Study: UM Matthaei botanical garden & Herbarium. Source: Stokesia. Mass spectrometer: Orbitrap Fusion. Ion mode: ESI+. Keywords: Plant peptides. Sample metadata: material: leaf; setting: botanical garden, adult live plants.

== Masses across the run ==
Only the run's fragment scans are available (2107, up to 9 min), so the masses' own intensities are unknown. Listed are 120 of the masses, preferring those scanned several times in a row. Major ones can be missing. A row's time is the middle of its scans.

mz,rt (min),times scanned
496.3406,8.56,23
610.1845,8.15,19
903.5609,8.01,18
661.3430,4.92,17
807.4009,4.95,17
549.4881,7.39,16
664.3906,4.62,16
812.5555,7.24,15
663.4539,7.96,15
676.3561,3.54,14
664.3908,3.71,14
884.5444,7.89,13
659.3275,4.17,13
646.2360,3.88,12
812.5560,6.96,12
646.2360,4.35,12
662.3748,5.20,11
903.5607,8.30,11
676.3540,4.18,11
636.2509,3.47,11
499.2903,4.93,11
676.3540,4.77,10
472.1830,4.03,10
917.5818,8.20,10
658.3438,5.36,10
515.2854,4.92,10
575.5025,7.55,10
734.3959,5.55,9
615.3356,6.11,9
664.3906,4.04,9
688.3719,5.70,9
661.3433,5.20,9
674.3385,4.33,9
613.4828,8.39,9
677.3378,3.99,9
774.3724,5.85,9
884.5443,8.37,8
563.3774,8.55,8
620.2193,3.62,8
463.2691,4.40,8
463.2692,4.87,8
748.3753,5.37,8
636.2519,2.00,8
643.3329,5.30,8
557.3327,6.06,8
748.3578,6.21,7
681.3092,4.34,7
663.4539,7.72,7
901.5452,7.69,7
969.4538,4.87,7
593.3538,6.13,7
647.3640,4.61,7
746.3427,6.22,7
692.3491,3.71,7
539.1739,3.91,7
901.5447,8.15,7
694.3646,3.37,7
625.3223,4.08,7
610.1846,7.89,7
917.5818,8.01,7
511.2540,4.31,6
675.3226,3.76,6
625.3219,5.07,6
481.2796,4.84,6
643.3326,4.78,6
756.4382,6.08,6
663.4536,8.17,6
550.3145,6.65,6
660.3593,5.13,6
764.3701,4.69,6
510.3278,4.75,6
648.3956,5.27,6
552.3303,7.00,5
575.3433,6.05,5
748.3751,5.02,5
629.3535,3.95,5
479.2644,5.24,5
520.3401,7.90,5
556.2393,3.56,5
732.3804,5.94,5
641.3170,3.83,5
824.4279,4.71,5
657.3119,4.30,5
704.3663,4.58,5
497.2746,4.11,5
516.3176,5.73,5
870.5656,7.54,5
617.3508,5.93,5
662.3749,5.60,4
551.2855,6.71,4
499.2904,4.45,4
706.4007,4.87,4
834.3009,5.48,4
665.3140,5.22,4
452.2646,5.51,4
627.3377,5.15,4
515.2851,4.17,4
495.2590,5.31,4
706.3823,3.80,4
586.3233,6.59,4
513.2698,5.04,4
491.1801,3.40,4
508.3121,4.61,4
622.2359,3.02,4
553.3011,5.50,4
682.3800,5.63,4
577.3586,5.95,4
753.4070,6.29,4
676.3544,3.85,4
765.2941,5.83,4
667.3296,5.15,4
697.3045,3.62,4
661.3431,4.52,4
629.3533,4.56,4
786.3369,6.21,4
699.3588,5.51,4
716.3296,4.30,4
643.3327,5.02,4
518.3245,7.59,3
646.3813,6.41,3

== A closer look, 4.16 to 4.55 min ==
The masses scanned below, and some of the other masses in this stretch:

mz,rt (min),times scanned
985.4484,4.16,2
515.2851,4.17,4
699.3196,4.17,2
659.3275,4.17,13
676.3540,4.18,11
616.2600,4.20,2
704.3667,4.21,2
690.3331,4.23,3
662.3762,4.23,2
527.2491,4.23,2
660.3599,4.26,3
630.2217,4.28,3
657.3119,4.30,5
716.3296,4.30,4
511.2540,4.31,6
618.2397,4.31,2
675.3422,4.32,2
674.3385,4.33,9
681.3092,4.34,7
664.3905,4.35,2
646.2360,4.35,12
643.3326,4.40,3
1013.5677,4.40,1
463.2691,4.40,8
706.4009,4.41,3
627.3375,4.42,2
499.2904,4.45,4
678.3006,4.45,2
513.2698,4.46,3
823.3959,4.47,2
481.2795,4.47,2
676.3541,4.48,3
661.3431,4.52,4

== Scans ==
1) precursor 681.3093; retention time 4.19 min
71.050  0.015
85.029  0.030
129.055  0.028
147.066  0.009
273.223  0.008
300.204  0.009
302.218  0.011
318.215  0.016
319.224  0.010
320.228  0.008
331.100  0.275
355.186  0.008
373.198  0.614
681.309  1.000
Likely formula C32H50O14 ([M+Na]+, ion C32H50NaO14+). Likely class: Prenol lipids.
Peak assignments: 85.029 C4H5O2+ | 129.055 C6H9O3+ | 331.100 C12H20NaO9+ | 373.198 C20H30NaO5+ | 681.309 precursor

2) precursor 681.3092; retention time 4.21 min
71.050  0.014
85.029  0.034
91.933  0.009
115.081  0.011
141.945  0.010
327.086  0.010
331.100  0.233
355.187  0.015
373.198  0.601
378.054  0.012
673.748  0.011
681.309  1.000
Likely formula C32H50O14 ([M+Na]+, ion C32H50NaO14+). Likely class: Prenol lipids.
Peak assignments: 85.029 C4H5O2+ | 331.100 C12H20NaO9+ | 373.198 C20H30NaO5+ | 681.309 precursor

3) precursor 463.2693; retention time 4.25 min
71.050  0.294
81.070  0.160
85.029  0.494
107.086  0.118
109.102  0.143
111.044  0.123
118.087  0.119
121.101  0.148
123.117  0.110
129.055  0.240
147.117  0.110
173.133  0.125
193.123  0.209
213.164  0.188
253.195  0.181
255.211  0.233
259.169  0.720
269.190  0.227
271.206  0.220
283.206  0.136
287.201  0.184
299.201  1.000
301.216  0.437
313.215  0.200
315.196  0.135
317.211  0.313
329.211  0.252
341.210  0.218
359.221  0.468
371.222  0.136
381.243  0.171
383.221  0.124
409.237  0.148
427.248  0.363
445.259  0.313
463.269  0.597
Ion formula C26H39O7+; adduct and structure open.
Peak assignments: 71.050 C4H7O+ | 81.070 C6H9+ | 85.029 C4H5O2+ | 107.086 C8H11+ | 109.102 C8H13+ | 111.044 C6H7O2+ | 121.101 C9H13+ | 123.117 C9H15+ | 129.055 C6H9O3+ | 147.117 C11H15+ | 173.133 C13H17+ | 193.123 C12H17O2+ | 213.164 C16H21+ | 253.195 C19H25+ | 255.211 C19H27+ | 259.169 C17H23O2+ | 269.190 C19H25O+ | 271.206 C19H27O+ | 283.206 C20H27O+ | 287.201 C19H27O2+ | 299.201 C20H27O2+ | 301.216 C20H29O2+ | 313.215 C21H29O2+ | 315.196 C20H27O3+ | 317.211 C20H29O3+ | 329.211 C21H29O3+ | 341.210 C22H29O3+ | 359.221 C22H31O4+ | 371.222 C23H31O4+ loss of C3H8O3 | 381.243 C25H33O3+ | 383.221 C24H31O4+ | 409.237 C26H33O4+ loss of 3 H2O | 427.248 C26H35O5+ loss of 2 H2O | 445.259 C26H37O6+ loss of H2O | 463.269 precursor

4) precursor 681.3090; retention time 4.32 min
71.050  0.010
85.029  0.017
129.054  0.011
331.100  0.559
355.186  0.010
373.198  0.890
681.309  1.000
Likely formula C32H50O14 ([M+Na]+, ion C32H50NaO14+). Likely class: Prenol lipids.
Peak assignments: 331.100 C12H20NaO9+ | 373.198 C20H30NaO5+ | 681.309 precursor

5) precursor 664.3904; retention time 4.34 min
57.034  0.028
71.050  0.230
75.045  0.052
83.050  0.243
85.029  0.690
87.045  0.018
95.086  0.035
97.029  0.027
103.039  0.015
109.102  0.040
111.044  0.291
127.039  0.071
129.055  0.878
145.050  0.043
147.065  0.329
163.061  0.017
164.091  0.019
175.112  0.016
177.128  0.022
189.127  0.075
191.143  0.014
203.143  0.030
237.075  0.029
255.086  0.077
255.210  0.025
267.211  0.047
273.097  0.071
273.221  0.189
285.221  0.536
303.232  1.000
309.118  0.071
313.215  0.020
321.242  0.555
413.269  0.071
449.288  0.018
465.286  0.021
Likely formula C32H54O13 ([M+NH4]+, ion C32H58NO13+). Likely class: Prenol lipids.
Peak assignments: 71.050 C4H7O+ | 75.045 C3H7O2+ | 83.050 C5H7O+ | 85.029 C4H5O2+ | 109.102 C8H13+ | 111.044 C6H7O2+ | 127.039 C6H7O3+ | 129.055 C6H9O3+ | 145.050 C6H9O4+ | 147.065 C6H11O4+ | 189.127 C13H17O+ | 255.086 C12H15O6+ | 267.211 C20H27+ | 273.097 C12H17O7+ | 273.221 C19H29O+ | 285.221 C20H29O+ | 303.232 C20H31O2+ | 309.118 C12H21O9+ | 321.242 C20H33O3+

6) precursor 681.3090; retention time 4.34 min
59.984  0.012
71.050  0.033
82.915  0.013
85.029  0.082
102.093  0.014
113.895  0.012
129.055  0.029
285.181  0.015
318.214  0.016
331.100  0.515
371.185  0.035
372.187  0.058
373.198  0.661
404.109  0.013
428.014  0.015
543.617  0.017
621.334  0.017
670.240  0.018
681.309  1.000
Likely formula C32H50O14 ([M+Na]+, ion C32H50NaO14+). Likely class: Prenol lipids.
Peak assignments: 71.050 C4H7O+ | 85.029 C4H5O2+ | 129.055 C6H9O3+ | 331.100 C12H20NaO9+ | 373.198 C20H30NaO5+ | 681.309 precursor

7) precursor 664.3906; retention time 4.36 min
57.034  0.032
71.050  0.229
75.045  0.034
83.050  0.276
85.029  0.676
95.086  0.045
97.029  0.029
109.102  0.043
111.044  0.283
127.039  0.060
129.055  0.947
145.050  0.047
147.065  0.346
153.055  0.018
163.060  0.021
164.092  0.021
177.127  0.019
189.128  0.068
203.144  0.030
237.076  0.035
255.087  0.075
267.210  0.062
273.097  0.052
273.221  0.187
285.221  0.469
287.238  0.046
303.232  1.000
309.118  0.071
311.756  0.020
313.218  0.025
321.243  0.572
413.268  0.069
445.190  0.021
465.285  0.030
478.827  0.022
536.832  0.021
Likely formula C32H54O13 ([M+NH4]+, ion C32H58NO13+). Likely class: Prenol lipids.
Peak assignments: 71.050 C4H7O+ | 83.050 C5H7O+ | 85.029 C4H5O2+ | 95.086 C7H11+ | 109.102 C8H13+ | 111.044 C6H7O2+ | 127.039 C6H7O3+ | 129.055 C6H9O3+ | 145.050 C6H9O4+ | 147.065 C6H11O4+ | 189.128 C13H17O+ | 255.087 C12H15O6+ | 267.210 C20H27+ | 273.097 C12H17O7+ | 273.221 C19H29O+ | 285.221 C20H29O+ | 287.238 C20H31O+ | 303.232 C20H31O2+ | 309.118 C12H21O9+ | 321.243 C20H33O3+

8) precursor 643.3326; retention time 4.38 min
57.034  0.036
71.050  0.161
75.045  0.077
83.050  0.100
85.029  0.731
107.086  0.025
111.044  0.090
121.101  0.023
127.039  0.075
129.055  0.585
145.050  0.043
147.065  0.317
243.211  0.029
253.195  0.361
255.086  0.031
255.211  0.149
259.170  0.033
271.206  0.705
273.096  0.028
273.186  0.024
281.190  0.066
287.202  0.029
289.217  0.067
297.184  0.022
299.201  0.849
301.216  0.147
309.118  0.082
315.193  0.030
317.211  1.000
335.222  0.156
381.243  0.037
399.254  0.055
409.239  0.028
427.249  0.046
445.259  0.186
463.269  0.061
Likely formula C32H50O13 ([M+H]+, ion C32H51O13+). Likely class: Prenol lipids.
Peak assignments: 71.050 C4H7O+ | 75.045 C3H7O2+ | 83.050 C5H7O+ | 85.029 C4H5O2+ | 111.044 C6H7O2+ | 127.039 C6H7O3+ | 129.055 C6H9O3+ | 145.050 C6H9O4+ | 147.065 C6H11O4+ | 253.195 C19H25+ | 255.211 C19H27+ | 271.206 C19H27O+ | 281.190 C20H25O+ | 289.217 C19H29O2+ | 299.201 C20H27O2+ | 301.216 C20H29O2+ | 309.118 C12H21O9+ | 317.211 C20H29O3+ | 335.222 C20H31O4+ | 399.254 C25H35O4+ | 445.259 C26H37O6+ | 463.269 C26H39O7+

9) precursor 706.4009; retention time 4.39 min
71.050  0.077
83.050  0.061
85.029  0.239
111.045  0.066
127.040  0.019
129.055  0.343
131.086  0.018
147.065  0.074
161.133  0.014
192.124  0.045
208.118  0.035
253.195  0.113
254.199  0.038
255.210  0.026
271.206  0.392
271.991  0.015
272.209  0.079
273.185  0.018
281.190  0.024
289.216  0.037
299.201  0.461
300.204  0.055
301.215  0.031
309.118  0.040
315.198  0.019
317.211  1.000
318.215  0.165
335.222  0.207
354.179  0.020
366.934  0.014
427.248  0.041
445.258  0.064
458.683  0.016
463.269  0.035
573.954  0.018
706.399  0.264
Likely formula C34H56O14 ([M+NH4]+, ion C34H60NO14+).
Peak assignments: 71.050 C4H7O+ | 83.050 C5H7O+ | 85.029 C4H5O2+ | 111.045 C6H7O2+ | 129.055 C6H9O3+ | 147.065 C6H11O4+ | 192.124 C8H18NO4+ | 253.195 C19H25+ | 271.206 C19H27O+ | 299.201 C20H27O2+ | 317.211 C20H29O3+ | 335.222 C20H31O4+ | 706.399 precursor

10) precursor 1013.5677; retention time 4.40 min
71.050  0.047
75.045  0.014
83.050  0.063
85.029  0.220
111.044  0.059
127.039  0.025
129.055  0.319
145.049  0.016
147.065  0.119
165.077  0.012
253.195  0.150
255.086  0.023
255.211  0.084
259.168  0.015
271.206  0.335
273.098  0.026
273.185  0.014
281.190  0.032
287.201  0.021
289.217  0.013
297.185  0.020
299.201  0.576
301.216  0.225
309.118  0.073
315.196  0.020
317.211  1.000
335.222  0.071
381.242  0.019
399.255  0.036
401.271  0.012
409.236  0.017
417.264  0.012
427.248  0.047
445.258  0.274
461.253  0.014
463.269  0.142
By mass alone: 129.055 C6H9O3+, 111.044 C6H7O2+, 85.029 C4H5O2+, 83.050 C5H7O+.

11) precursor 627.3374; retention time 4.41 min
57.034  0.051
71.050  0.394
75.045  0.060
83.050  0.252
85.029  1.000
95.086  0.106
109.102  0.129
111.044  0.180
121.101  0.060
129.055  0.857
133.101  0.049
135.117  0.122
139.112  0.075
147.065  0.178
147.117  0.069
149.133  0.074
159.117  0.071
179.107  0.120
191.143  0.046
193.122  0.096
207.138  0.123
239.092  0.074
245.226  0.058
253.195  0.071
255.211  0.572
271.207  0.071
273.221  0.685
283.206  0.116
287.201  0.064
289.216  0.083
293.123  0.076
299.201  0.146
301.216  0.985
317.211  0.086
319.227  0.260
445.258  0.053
Likely formula C32H50O12 ([M+H]+, ion C32H51O12+). Likely class: Prenol lipids.
Peak assignments: 57.034 C3H5O+ | 71.050 C4H7O+ | 75.045 C3H7O2+ | 83.050 C5H7O+ | 85.029 C4H5O2+ | 95.086 C7H11+ | 109.102 C8H13+ | 111.044 C6H7O2+ | 121.101 C9H13+ | 129.055 C6H9O3+ | 133.101 C10H13+ | 135.117 C10H15+ | 139.112 C9H15O+ | 147.065 C6H11O4+ | 147.117 C11H15+ | 149.133 C11H17+ | 159.117 C12H15+ | 179.107 C11H15O2+ | 191.143 C13H19O+ | 193.122 C12H17O2+ | 207.138 C13H19O2+ | 239.092 C12H15O5+ | 245.226 C18H29+ | 253.195 C19H25+ | 255.211 C19H27+ | 271.207 C19H27O+ | 273.221 C19H29O+ | 283.206 C20H27O+ | 287.201 C19H27O2+ | 289.216 C19H29O2+ | 293.123 C12H21O8+ | 299.201 C20H27O2+ | 301.216 C20H29O2+ | 317.211 C20H29O3+ | 319.227 C20H31O3+ | 445.258 C26H37O6+

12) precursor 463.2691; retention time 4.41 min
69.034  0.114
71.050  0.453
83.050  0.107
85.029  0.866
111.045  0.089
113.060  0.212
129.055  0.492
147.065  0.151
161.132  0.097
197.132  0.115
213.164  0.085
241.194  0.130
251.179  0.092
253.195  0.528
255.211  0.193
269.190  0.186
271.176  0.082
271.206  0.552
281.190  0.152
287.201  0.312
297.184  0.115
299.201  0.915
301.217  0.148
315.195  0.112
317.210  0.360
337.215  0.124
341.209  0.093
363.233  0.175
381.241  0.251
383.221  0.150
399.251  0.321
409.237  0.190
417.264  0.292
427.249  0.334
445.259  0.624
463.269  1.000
Ion formula C26H39O7+; adduct and structure open.
Peak assignments: 69.034 C4H5O+ | 71.050 C4H7O+ | 83.050 C5H7O+ | 85.029 C4H5O2+ | 111.045 C6H7O2+ | 113.060 C6H9O2+ | 129.055 C6H9O3+ | 147.065 C6H11O4+ | 161.132 C12H17+ | 197.132 C15H17+ | 213.164 C16H21+ | 241.194 C18H25+ | 251.179 C19H23+ | 253.195 C19H25+ | 255.211 C19H27+ | 269.190 C19H25O+ | 271.206 C19H27O+ | 281.190 C20H25O+ | 287.201 C19H27O2+ | 297.184 C20H25O2+ | 299.201 C20H27O2+ | 301.217 C20H29O2+ | 315.195 C20H27O3+ | 317.210 C20H29O3+ | 337.215 C23H29O2+ | 363.233 C25H31O2+ | 381.241 C25H33O3+ | 383.221 C24H31O4+ | 399.251 C25H35O4+ loss of CH2O2 + H2O | 409.237 C26H33O4+ loss of 3 H2O | 417.264 C25H37O5+ loss of CH2O2 | 427.249 C26H35O5+ loss of 2 H2O | 445.259 C26H37O6+ loss of H2O | 463.269 precursor

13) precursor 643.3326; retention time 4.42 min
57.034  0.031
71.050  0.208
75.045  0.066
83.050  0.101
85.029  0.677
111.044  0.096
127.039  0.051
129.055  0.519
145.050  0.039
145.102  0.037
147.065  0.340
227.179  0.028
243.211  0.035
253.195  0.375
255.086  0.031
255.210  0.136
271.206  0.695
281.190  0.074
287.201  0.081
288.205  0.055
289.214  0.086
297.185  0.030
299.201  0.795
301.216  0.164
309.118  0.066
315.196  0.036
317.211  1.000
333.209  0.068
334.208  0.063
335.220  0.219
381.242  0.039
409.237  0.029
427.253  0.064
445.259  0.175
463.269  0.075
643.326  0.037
Likely formula C32H50O13 ([M+H]+, ion C32H51O13+). Likely class: Prenol lipids.
Peak assignments: 71.050 C4H7O+ | 75.045 C3H7O2+ | 83.050 C5H7O+ | 85.029 C4H5O2+ | 111.044 C6H7O2+ | 127.039 C6H7O3+ | 129.055 C6H9O3+ | 147.065 C6H11O4+ | 253.195 C19H25+ | 255.210 C19H27+ | 271.206 C19H27O+ | 281.190 C20H25O+ | 287.201 C19H27O2+ | 299.201 C20H27O2+ | 301.216 C20H29O2+ | 309.118 C12H21O9+ | 317.211 C20H29O3+ | 427.253 C19H39O10+ | 445.259 C26H37O6+ | 463.269 C26H39O7+ | 643.326 precursor

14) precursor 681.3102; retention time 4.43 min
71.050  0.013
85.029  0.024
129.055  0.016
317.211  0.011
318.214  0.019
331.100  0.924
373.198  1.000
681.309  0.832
Likely formula C32H50O14 ([M+Na]+, ion C32H50NaO14+). Likely class: Prenol lipids.
Peak assignments: 331.100 C12H20NaO9+ | 373.198 C20H30NaO5+ | 681.309 precursor

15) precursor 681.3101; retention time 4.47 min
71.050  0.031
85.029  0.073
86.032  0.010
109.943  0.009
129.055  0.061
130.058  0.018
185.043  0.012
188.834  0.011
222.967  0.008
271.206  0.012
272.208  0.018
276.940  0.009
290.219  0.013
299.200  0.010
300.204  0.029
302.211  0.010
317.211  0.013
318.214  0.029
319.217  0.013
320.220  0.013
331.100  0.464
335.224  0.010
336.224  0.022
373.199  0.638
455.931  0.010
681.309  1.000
Likely formula C32H50O14 ([M+Na]+, ion C32H50NaO14+). Likely class: Prenol lipids.
Peak assignments: 71.050 C4H7O+ | 85.029 C4H5O2+ | 129.055 C6H9O3+ | 331.100 C12H20NaO9+ | 373.199 C20H30NaO5+ | 681.309 precursor

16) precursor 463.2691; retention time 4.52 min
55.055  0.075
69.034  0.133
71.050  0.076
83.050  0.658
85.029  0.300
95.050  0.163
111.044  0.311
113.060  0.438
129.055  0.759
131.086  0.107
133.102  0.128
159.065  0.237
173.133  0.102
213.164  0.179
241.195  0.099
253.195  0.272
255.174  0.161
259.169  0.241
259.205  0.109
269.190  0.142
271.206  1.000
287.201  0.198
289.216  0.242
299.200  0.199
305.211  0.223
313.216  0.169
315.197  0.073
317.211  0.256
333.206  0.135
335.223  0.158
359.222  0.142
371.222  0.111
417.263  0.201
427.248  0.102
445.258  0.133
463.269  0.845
Ion formula C26H39O7+; adduct and structure open. Likely class: Prenol lipids.
Peak assignments: 55.055 C4H7+ | 69.034 C4H5O+ | 71.050 C4H7O+ | 83.050 C5H7O+ | 85.029 C4H5O2+ | 95.050 C6H7O+ | 111.044 C6H7O2+ | 113.060 C6H9O2+ | 129.055 C6H9O3+ | 131.086 C10H11+ | 133.102 C10H13+ | 159.065 C7H11O4+ | 173.133 C13H17+ | 213.164 C16H21+ | 241.195 C18H25+ | 253.195 C19H25+ | 255.174 C18H23O+ | 259.169 C17H23O2+ | 259.205 C18H27O+ | 269.190 C19H25O+ | 271.206 C19H27O+ | 287.201 C19H27O2+ | 289.216 C19H29O2+ | 299.200 C20H27O2+ | 305.211 C19H29O3+ | 313.216 C21H29O2+ | 315.197 C20H27O3+ | 317.211 C20H29O3+ | 333.206 C20H29O4+ | 335.223 C20H31O4+ | 359.222 C22H31O4+ | 371.222 C23H31O4+ loss of C3H8O3 | 417.263 C25H37O5+ loss of CH2O2 | 427.248 C26H35O5+ loss of 2 H2O | 445.258 C26H37O6+ loss of H2O | 463.269 precursor

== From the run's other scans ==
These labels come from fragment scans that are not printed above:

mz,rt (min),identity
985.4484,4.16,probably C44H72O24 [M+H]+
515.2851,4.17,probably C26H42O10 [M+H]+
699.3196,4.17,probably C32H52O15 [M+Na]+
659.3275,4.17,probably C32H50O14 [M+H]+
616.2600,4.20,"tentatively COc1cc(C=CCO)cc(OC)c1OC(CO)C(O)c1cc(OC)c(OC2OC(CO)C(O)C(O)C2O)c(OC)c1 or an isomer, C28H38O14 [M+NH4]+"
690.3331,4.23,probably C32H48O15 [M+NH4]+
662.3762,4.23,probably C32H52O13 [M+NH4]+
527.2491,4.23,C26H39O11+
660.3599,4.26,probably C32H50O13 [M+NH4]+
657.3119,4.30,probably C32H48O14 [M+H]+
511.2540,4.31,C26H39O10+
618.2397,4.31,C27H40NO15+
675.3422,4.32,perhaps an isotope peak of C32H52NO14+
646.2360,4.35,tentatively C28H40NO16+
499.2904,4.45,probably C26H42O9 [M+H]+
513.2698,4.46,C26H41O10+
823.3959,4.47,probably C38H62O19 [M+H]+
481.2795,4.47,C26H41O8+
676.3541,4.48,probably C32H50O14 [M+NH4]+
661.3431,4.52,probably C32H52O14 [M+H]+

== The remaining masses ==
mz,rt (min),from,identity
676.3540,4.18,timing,probably [M+NH4]+ of the molecule that gives 659.3275 (C32H50O14)
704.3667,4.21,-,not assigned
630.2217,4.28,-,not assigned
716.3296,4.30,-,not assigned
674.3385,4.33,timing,probably [M+NH4]+ of the molecule that gives 657.3119 (C32H48O14)
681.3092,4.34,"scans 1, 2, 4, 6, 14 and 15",probably C32H50O14 [M+Na]+
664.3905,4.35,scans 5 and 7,probably C32H54O13 [M+NH4]+
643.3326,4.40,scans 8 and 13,probably C32H50O13 [M+H]+
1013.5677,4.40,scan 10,not assigned
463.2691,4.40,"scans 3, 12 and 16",C26H39O7+
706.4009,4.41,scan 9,probably C34H56O14 [M+NH4]+
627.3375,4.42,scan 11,probably C32H50O12 [M+H]+
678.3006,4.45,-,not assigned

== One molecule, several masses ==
- At 4.17 min, 2 masses probably come from one molecule, C32H50O14: 659.3275 [M+H]+ and 676.3540 [M+NH4]+.
- At 4.30 min, 2 masses probably come from one molecule, C32H48O14: 657.3119 [M+H]+ and 674.3385 [M+NH4]+.